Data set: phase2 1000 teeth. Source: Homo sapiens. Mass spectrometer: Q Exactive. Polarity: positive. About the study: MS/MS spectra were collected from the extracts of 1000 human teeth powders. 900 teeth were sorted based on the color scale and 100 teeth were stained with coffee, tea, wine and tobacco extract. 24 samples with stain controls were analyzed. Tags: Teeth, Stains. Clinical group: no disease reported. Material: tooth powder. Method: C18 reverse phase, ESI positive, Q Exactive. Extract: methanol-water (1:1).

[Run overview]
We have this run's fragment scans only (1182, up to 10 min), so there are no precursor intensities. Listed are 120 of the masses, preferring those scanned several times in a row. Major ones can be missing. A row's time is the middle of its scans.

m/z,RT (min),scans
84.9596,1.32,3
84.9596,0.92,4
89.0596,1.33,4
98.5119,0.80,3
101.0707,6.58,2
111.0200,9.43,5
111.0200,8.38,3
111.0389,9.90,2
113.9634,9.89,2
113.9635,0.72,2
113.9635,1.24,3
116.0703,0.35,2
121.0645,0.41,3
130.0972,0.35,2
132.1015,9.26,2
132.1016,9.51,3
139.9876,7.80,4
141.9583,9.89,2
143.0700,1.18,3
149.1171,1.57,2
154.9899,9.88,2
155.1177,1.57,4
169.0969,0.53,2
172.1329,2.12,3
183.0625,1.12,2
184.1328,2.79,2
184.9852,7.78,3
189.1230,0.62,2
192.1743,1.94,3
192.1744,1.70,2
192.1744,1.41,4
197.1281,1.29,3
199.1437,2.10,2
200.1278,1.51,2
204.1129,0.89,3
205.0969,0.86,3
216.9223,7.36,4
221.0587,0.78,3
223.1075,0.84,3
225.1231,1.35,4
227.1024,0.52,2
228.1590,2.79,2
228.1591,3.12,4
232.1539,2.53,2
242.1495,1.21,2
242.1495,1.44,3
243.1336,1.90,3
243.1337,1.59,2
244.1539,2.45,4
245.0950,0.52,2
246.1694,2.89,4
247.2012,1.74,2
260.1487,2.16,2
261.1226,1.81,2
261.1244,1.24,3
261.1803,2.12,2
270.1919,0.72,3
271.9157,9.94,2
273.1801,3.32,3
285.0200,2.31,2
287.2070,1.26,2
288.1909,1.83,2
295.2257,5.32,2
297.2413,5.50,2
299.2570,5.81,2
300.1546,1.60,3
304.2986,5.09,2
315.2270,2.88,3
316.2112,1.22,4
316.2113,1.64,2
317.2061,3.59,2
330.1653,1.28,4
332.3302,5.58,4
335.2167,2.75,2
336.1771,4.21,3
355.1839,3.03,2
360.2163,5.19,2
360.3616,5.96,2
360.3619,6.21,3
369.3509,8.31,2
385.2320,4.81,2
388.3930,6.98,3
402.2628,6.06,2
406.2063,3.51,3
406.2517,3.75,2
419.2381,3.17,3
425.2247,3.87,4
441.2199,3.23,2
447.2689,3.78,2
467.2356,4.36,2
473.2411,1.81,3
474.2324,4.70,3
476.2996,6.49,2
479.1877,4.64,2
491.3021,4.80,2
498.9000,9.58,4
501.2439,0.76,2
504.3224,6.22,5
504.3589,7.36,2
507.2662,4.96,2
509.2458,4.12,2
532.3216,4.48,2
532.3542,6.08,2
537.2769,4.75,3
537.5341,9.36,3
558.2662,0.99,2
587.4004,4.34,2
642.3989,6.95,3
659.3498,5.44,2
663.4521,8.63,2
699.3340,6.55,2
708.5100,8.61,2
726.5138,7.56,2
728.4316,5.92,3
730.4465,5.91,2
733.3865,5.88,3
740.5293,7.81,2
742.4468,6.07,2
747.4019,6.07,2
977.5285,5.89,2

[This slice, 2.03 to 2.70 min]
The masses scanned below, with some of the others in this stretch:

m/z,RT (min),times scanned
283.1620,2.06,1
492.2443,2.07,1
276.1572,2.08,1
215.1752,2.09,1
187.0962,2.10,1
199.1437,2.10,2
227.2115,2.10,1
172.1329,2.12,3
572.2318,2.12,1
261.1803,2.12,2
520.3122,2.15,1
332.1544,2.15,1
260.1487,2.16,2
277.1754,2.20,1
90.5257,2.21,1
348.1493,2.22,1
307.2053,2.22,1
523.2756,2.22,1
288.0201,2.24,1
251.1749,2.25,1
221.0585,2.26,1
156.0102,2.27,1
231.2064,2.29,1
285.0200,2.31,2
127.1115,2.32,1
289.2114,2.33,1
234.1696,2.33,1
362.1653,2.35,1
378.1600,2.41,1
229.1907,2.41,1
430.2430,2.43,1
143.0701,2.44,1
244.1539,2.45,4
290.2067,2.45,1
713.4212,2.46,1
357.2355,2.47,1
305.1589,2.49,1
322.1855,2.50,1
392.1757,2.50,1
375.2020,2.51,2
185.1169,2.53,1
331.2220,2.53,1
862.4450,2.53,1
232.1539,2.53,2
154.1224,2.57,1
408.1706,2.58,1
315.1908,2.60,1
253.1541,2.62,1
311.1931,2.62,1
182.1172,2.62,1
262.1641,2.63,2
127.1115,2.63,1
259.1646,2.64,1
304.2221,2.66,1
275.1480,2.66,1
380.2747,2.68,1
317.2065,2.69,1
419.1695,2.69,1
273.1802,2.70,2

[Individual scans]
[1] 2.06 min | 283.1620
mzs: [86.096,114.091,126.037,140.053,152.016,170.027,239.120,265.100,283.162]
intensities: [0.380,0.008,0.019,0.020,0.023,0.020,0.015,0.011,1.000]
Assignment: Ion formula probably C12H24N2NaO4+. This ion alone may not settle the call. Estimated probability 0.82.
Peak assignments:
  m/z 86.096 C5H12N+
  m/z 283.162 C12H24N2NaO4+ precursor

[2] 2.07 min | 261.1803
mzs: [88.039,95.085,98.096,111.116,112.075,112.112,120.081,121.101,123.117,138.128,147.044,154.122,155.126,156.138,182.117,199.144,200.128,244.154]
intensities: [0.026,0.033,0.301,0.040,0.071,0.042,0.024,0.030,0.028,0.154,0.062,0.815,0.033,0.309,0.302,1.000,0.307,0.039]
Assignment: Ion formula C12H25N2O4+; adduct and structure open. Estimated probability 0.98.
Peak assignments:
  m/z 98.096 C6H12N+
  m/z 112.075 C6H10NO+
  m/z 112.112 C7H14N+
  m/z 138.128 C9H16N+
  m/z 154.122 C9H16NO+
  m/z 156.138 C9H18NO+
  m/z 182.117 C10H16NO2+
  m/z 199.144 C10H19N2O2+
  m/z 200.128 C10H18NO3+

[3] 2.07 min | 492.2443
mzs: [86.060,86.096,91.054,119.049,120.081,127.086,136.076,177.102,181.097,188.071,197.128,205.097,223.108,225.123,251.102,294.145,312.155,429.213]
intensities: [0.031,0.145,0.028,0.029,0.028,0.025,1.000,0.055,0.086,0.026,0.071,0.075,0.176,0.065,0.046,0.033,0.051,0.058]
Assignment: C23H34N5O7+; most likely C23H33N5O7 as [M+H]+. No structure assigned. Estimated probability 0.89.
Ranked candidates for C23H33N5O7 [M+H]+:
  CC(C)CC(NC(=O)C1CCC(=O)N1)C(=O)NC(CO)C(=O)NC(Cc1ccc(O)cc1)C(N)=O (in silico) (14%)
  something else (86%)
Peak assignments:
  m/z 86.096 C5H12N+
  m/z 136.076 C8H10NO+
  m/z 177.102 C10H13N2O+
  m/z 181.097 C9H13N2O2+
  m/z 197.128 C10H17N2O2+
  m/z 205.097 C11H13N2O2+
  m/z 223.108 C11H15N2O3+
  m/z 225.123 C11H17N2O3+
  m/z 251.102 C12H15N2O4+
  m/z 312.155 C14H22N3O5+
  m/z 429.213 C22H29N4O5+

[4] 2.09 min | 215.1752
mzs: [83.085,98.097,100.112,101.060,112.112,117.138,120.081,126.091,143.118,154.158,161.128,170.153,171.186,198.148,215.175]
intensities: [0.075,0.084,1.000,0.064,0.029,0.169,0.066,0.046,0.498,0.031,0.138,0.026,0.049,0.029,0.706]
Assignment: Ion formula probably C11H23N2O2+. Estimated probability 0.85.
Peak assignments:
  m/z 83.085 C6H11+
  m/z 98.097 C6H12N+
  m/z 100.112 C6H14N+
  m/z 101.060 C5H9O2+
  m/z 117.138 C6H17N2+
  m/z 120.081 C8H10N+
  m/z 126.091 C7H12NO+
  m/z 143.118 C7H15N2O+
  m/z 161.128 C7H17N2O2+
  m/z 171.186 C10H23N2+
  m/z 215.175 C11H23N2O2+ precursor

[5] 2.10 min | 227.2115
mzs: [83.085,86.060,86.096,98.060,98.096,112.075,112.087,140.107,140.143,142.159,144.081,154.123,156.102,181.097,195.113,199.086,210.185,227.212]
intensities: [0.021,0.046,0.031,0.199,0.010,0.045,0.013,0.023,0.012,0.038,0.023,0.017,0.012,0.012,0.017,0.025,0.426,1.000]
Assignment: C13H27N2O+; most likely C13H26N2O as [M+H]+. No structure assigned. Estimated probability 0.74.
Peak assignments:
  m/z 83.085 C6H11+
  m/z 86.060 C4H8NO+
  m/z 86.096 C5H12N+
  m/z 98.060 C5H8NO+
  m/z 112.075 C6H10NO+
  m/z 140.107 C8H14NO+
  m/z 142.159 C9H20N+
  m/z 210.185 C13H24NO+
  m/z 227.212 C13H27N2O+ precursor

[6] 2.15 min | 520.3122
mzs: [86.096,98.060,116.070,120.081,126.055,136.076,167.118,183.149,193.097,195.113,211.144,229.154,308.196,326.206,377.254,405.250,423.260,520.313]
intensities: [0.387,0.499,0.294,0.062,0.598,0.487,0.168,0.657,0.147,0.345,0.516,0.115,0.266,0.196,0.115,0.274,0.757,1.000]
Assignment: C26H42N5O6+; most likely C26H41N5O6 as [M+H]+. No structure assigned. Estimated probability 1.00. Class: Polypeptides.
Ranked candidates for C26H41N5O6 [M+H]+:
  CC(C)CC(NC(=O)C1CCCN1C(=O)C1CCCN1C(=O)C1CCCN1)C(=O)N1CCCC1C(=O)O (in silico) (8%)
  CCC(C)C(NC(=O)C1CCCN1C(=O)C1CCCN1C(=O)C1CCCN1)C(=O)N1CCCC1C(=O)O (in silico) (3%)
  something else (89%)
Peak assignments:
  m/z 86.096 C5H12N+
  m/z 98.060 C5H8NO+
  m/z 116.070 C5H10NO2+
  m/z 120.081 C8H10N+
  m/z 126.055 C6H8NO2+
  m/z 136.076 C8H10NO+
  m/z 167.118 C9H15N2O+
  m/z 183.149 C10H19N2O+
  m/z 193.097 C10H13N2O2+
  m/z 195.113 C10H15N2O2+
  m/z 211.144 C11H19N2O2+
  m/z 229.154 C11H21N2O3+
  m/z 308.196 C16H26N3O3+
  m/z 326.206 C16H28N3O4+
  m/z 377.254 C20H33N4O3+
  m/z 405.250 C21H33N4O4+
  m/z 423.260 C21H35N4O5+
  m/z 520.313 C26H42N5O6+ precursor

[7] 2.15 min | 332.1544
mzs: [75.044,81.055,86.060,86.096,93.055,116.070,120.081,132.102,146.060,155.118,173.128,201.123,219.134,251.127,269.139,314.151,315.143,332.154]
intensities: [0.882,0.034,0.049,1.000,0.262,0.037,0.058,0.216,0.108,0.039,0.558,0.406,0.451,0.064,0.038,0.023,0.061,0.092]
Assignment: Low-mass fragments fit 173.128 C8H17N2O2+, 132.102 C6H14NO2+, 120.081 C8H10N+, 93.055 C3H9O3+, 86.096 C5H12N+, 75.044 C3H7O2+. No formula scored well. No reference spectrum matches.

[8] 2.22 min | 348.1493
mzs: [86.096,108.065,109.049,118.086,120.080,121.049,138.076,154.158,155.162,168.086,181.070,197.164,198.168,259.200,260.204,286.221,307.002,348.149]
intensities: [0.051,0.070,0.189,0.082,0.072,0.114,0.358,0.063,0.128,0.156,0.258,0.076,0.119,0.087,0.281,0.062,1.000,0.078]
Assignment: Neutral losses: C6H12O6 to 168.086. Low-mass fragments fit 120.080 C8H10N+, 118.086 C5H12NO2+, 109.049 C3H9O4+, 108.065 C3H10NO3+, 86.096 C5H12N+. No formula scored well. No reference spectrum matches.

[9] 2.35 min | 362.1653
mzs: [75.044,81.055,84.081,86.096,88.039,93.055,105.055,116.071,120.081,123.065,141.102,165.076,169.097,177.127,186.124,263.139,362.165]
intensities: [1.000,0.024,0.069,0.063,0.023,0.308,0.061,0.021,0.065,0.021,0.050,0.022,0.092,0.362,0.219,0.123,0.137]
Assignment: Low-mass fragments fit 169.097 C8H13N2O2+, 120.081 C8H10N+, 105.055 C4H9O3+, 93.055 C3H9O3+, 86.096 C5H12N+, 84.081 C5H10N+, 75.044 C3H7O2+. No formula scored well. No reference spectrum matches.

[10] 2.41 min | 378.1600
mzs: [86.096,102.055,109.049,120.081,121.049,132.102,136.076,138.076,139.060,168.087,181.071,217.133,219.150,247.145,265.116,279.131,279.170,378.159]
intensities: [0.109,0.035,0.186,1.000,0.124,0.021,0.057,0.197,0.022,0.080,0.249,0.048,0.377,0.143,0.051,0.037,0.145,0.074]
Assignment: Low-mass fragments fit 136.076 C8H10NO+, 120.081 C8H10N+, 109.049 C3H9O4+, 86.096 C5H12N+. No formula scored well. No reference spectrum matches.

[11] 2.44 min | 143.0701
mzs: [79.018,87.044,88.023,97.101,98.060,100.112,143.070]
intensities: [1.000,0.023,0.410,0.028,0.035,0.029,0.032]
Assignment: Ion formula C7H11O3+; adduct and structure open. May be an in-source fragment. Estimated probability 0.98.
Peak assignments:
  m/z 79.018 C5H3O+
  m/z 143.070 C7H11O3+ precursor

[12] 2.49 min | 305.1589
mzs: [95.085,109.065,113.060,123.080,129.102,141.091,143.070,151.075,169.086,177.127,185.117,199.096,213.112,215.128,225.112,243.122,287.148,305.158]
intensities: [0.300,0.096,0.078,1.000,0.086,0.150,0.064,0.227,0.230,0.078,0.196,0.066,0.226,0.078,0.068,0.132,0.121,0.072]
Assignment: Ion formula C14H25O7+; adduct and structure open. Estimated probability 0.99.
Peak assignments:
  m/z 95.085 C7H11+
  m/z 109.065 C7H9O+
  m/z 113.060 C6H9O2+
  m/z 123.080 C8H11O+
  m/z 141.091 C8H13O2+
  m/z 143.070 C7H11O3+
  m/z 151.075 C9H11O2+
  m/z 169.086 C9H13O3+
  m/z 177.127 C12H17O+
  m/z 185.117 C10H17O3+
  m/z 199.096 C10H15O4+
  m/z 213.112 C11H17O4+
  m/z 215.128 C11H19O4+
  m/z 225.112 C12H17O4+
  m/z 243.122 C12H19O5+
  m/z 287.148 C14H23O6+
  m/z 305.158 C14H25O7+ precursor

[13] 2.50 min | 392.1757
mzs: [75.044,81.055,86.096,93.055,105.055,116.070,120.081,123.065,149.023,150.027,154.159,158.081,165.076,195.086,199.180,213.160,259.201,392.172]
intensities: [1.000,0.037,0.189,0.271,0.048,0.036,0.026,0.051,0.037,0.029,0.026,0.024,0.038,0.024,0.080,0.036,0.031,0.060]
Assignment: Ion formula probably C13H30NO12+. Estimated probability 0.55.
Ranked candidates for C13H26O12 [M+NH4]+:
  COCOCOCOCOCOCOCOCOCOCOC(C)=O (22%)
  something else (78%)
Peak assignments:
  m/z 75.044 C3H7O2+
  m/z 93.055 C3H9O3+
  m/z 105.055 C4H9O3+
  m/z 123.065 C4H11O4+
  m/z 392.172 C13H30NO12+ precursor

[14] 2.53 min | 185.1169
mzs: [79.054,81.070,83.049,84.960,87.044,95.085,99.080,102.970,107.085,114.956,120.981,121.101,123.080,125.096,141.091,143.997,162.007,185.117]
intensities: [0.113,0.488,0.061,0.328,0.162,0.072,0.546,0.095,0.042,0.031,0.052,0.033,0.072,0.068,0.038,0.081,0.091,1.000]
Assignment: Ion formula C10H17O3+; adduct and structure open. Estimated probability 0.98.
Peak assignments:
  m/z 79.054 C6H7+
  m/z 81.070 C6H9+
  m/z 83.049 C5H7O+
  m/z 87.044 C4H7O2+
  m/z 95.085 C7H11+
  m/z 99.080 C6H11O+
  m/z 107.085 C8H11+
  m/z 121.101 C9H13+
  m/z 123.080 C8H11O+
  m/z 125.096 C8H13O+
  m/z 141.091 C8H13O2+
  m/z 185.117 C10H17O3+ precursor

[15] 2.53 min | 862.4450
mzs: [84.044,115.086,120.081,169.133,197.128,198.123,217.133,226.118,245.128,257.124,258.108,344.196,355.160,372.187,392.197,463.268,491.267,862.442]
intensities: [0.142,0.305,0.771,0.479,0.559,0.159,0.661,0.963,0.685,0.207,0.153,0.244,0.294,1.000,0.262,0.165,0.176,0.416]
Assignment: C43H60N9O10+; most likely C43H59N9O10 as [M+H]+. No structure assigned. Estimated probability 0.94.
Ranked candidates for C43H59N9O10 [M+H]+:
  CC(C)C(N)C(=O)N1CCCC1C(=O)NC(Cc1ccccc1)C(=O)NC(Cc1ccccc1)C(=O)N1CCCC1C(=O)NC(CCC(N)=O)C(=O)NC(CCC(N)=O)C(=O)O (in silico) (21%)
  something else (79%)
Peak assignments:
  m/z 84.044 C4H6NO+
  m/z 115.086 C5H11N2O+
  m/z 120.081 C8H10N+
  m/z 169.133 C9H17N2O+
  m/z 197.128 C10H17N2O2+
  m/z 198.123 C9H16N3O2+
  m/z 217.133 C13H17N2O+
  m/z 226.118 C10H16N3O3+
  m/z 245.128 C14H17N2O2+
  m/z 258.108 C10H16N3O5+
  m/z 344.196 C19H26N3O3+
  m/z 862.442 C43H60N9O10+ precursor

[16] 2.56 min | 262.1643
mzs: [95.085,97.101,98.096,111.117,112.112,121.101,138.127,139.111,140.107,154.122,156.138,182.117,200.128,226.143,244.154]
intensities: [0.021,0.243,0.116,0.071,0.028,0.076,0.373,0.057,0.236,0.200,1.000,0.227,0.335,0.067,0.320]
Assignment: Ion formula C12H24NO5+; adduct and structure open. Estimated probability 1.00.
Peak assignments:
  m/z 97.101 C7H13+
  m/z 98.096 C6H12N+
  m/z 111.117 C8H15+
  m/z 121.101 C9H13+
  m/z 138.127 C9H16N+
  m/z 139.111 C9H15O+
  m/z 140.107 C8H14NO+
  m/z 154.122 C9H16NO+
  m/z 156.138 C9H18NO+
  m/z 182.117 C10H16NO2+
  m/z 200.128 C10H18NO3+
  m/z 226.143 C12H20NO3+
  m/z 244.154 C12H22NO4+

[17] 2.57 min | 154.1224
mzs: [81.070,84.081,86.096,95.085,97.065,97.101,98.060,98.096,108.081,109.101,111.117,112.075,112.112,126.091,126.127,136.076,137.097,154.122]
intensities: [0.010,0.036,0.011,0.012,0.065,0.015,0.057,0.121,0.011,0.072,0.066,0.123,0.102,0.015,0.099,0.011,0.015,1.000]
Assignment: Ion formula C9H16NO+; adduct and structure open. Estimated probability 1.00.
Peak assignments:
  m/z 81.070 C6H9+
  m/z 84.081 C5H10N+
  m/z 86.096 C5H12N+
  m/z 95.085 C7H11+
  m/z 97.065 C6H9O+
  m/z 97.101 C7H13+
  m/z 98.060 C5H8NO+
  m/z 98.096 C6H12N+
  m/z 108.081 C7H10N+
  m/z 109.101 C8H13+
  m/z 111.117 C8H15+
  m/z 112.075 C6H10NO+
  m/z 112.112 C7H14N+
  m/z 126.091 C7H12NO+
  m/z 126.127 C8H16N+
  m/z 137.097 C9H13O+
  m/z 154.122 C9H16NO+ precursor

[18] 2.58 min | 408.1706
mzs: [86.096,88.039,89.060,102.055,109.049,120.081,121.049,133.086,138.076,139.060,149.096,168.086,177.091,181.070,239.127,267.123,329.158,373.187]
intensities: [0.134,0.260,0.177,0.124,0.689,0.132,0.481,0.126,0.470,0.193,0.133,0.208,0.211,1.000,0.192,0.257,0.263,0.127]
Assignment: Low-mass fragments fit 149.096 C10H13O+, 133.086 C6H13O3+, 120.081 C8H10N+, 109.049 C3H9O4+, 102.055 C4H8NO2+, 89.060 C4H9O2+, 88.039 C3H6NO2+, 86.096 C5H12N+. No formula scored well. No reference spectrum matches.

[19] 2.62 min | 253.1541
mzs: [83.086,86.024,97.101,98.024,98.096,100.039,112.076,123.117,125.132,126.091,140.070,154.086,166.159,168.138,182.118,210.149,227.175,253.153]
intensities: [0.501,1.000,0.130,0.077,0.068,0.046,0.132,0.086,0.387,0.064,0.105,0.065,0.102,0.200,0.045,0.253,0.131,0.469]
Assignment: Neutral losses: HNCO to 210.149. Candidate ion formulas, none certain: C13H21N2O3+, score 0.70. If right, neutral C13H20N2O3, [M+H]+. Assuming C13H21N2O3+: fragment formulas: 210.149 C12H20NO2+, 182.118 C10H16NO2+, 168.138 C10H18NO+, 166.159 C11H20N+, 154.086 C8H12NO2+, 140.070 C7H10NO2+, 126.091 C7H12NO+, 125.132 C9H17+, 123.117 C9H15+, 112.076 C6H10NO+, 100.039 C4H6NO2+, 98.096 C6H12N+, 98.024 C4H4NO2+, 97.101 C7H13+, 86.024 C3H4NO2+, 83.086 C6H11+. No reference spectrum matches.

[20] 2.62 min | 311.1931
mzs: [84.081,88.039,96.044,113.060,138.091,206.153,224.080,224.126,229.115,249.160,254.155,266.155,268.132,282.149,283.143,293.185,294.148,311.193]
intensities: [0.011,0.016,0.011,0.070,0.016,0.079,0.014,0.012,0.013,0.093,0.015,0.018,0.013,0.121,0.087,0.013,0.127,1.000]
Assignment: Ion formula C14H28N2NaO4+; adduct and structure open. This ion alone may not settle the call.

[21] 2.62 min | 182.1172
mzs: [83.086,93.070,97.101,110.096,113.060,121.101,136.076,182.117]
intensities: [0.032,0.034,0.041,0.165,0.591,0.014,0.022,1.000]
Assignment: Ion formula C10H16NO2+; adduct and structure open. Estimated probability 0.99.
Peak assignments:
  m/z 83.086 C6H11+
  m/z 93.070 C7H9+
  m/z 97.101 C7H13+
  m/z 110.096 C7H12N+
  m/z 113.060 C6H9O2+
  m/z 182.117 C10H16NO2+ precursor

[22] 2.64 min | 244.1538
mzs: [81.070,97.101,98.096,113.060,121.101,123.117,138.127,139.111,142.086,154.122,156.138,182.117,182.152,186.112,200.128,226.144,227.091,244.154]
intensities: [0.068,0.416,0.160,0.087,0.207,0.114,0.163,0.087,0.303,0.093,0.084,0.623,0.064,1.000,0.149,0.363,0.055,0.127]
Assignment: Ion formula C12H22NO4+; adduct and structure open. Estimated probability 0.99.
Peak assignments:
  m/z 81.070 C6H9+
  m/z 97.101 C7H13+
  m/z 98.096 C6H12N+
  m/z 113.060 C6H9O2+
  m/z 121.101 C9H13+
  m/z 123.117 C9H15+
  m/z 138.127 C9H16N+
  m/z 139.111 C9H15O+
  m/z 142.086 C7H12NO2+
  m/z 154.122 C9H16NO+
  m/z 156.138 C9H18NO+
  m/z 182.117 C10H16NO2+
  m/z 186.112 C9H16NO3+
  m/z 200.128 C10H18NO3+
  m/z 226.144 C12H20NO3+
  m/z 244.154 C12H22NO4+ precursor

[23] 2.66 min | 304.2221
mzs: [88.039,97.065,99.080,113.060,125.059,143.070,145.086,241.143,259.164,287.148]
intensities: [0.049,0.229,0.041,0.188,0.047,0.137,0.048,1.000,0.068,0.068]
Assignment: Low-mass fragments fit 143.070 C7H11O3+, 113.060 C6H9O2+, 97.065 C6H9O+. Candidate ion formulas, none certain: C14H30N3O4+, score 0.47. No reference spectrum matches.

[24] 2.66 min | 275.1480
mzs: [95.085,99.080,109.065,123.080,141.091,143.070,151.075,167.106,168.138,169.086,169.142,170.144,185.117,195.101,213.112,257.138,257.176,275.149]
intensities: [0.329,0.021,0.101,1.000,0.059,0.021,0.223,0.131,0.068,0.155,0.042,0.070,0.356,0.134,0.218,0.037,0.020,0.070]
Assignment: C13H23O6+; most likely C13H22O6 as [M+H]+. No structure assigned. Estimated probability 0.96.
Peak assignments:
  m/z 95.085 C7H11+
  m/z 109.065 C7H9O+
  m/z 123.080 C8H11O+
  m/z 141.091 C8H13O2+
  m/z 151.075 C9H11O2+
  m/z 167.106 C10H15O2+
  m/z 169.086 C9H13O3+
  m/z 185.117 C10H17O3+
  m/z 195.101 C11H15O3+
  m/z 213.112 C11H17O4+
  m/z 275.149 C13H23O6+ precursor

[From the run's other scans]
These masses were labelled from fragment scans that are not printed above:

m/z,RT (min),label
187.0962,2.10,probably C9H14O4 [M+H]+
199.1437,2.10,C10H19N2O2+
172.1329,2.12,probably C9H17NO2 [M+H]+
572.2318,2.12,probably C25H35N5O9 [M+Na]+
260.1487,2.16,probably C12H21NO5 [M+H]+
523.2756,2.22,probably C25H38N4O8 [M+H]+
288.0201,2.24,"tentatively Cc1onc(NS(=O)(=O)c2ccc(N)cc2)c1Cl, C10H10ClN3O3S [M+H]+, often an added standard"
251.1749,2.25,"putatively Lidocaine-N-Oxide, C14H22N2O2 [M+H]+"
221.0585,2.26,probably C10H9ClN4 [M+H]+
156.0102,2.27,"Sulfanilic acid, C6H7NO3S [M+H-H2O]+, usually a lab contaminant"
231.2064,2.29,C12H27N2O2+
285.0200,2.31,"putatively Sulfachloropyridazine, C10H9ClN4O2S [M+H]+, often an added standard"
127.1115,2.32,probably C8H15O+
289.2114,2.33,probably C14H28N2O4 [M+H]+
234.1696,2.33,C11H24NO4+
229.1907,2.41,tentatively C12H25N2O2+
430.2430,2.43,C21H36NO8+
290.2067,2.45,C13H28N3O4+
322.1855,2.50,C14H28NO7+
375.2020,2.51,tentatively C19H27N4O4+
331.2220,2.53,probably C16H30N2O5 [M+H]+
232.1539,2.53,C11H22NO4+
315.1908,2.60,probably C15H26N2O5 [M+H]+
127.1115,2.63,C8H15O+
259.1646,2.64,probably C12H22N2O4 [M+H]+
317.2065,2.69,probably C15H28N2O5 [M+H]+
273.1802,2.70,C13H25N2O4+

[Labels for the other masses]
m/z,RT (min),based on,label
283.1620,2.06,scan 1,tentatively C12H24N2NaO4+
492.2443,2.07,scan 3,probably C23H33N5O7 [M+H]+
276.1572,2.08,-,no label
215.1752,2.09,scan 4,tentatively C11H23N2O2+
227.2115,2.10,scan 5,probably C13H26N2O [M+H]+
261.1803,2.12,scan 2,C12H25N2O4+
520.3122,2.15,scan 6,probably C26H41N5O6 [M+H]+
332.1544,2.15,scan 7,no label
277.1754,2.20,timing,probably [M+NH4]+ of the molecule that gives 260.1487 (C12H21NO5)
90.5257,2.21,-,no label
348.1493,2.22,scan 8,no label
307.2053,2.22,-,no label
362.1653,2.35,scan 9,no label
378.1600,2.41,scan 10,no label
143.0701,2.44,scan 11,C7H11O3+
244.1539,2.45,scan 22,C12H22NO4+
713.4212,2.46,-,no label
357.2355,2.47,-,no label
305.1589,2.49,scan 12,C14H25O7+
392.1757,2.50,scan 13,tentatively C13H30NO12+
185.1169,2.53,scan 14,C10H17O3+
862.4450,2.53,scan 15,probably C43H59N9O10 [M+H]+
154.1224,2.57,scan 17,C9H16NO+
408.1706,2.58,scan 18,no label
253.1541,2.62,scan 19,no label
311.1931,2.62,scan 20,probably C14H28N2NaO4+
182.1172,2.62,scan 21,C10H16NO2+
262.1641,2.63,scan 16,C12H24NO5+
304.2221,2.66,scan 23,no label
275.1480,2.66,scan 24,probably C13H22O6 [M+H]+
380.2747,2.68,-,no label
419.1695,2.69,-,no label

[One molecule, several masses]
- At 2.16 min, 2 masses probably come from one molecule, C12H21NO5: 260.1487 [M+H]+ and 277.1754 [M+NH4]+.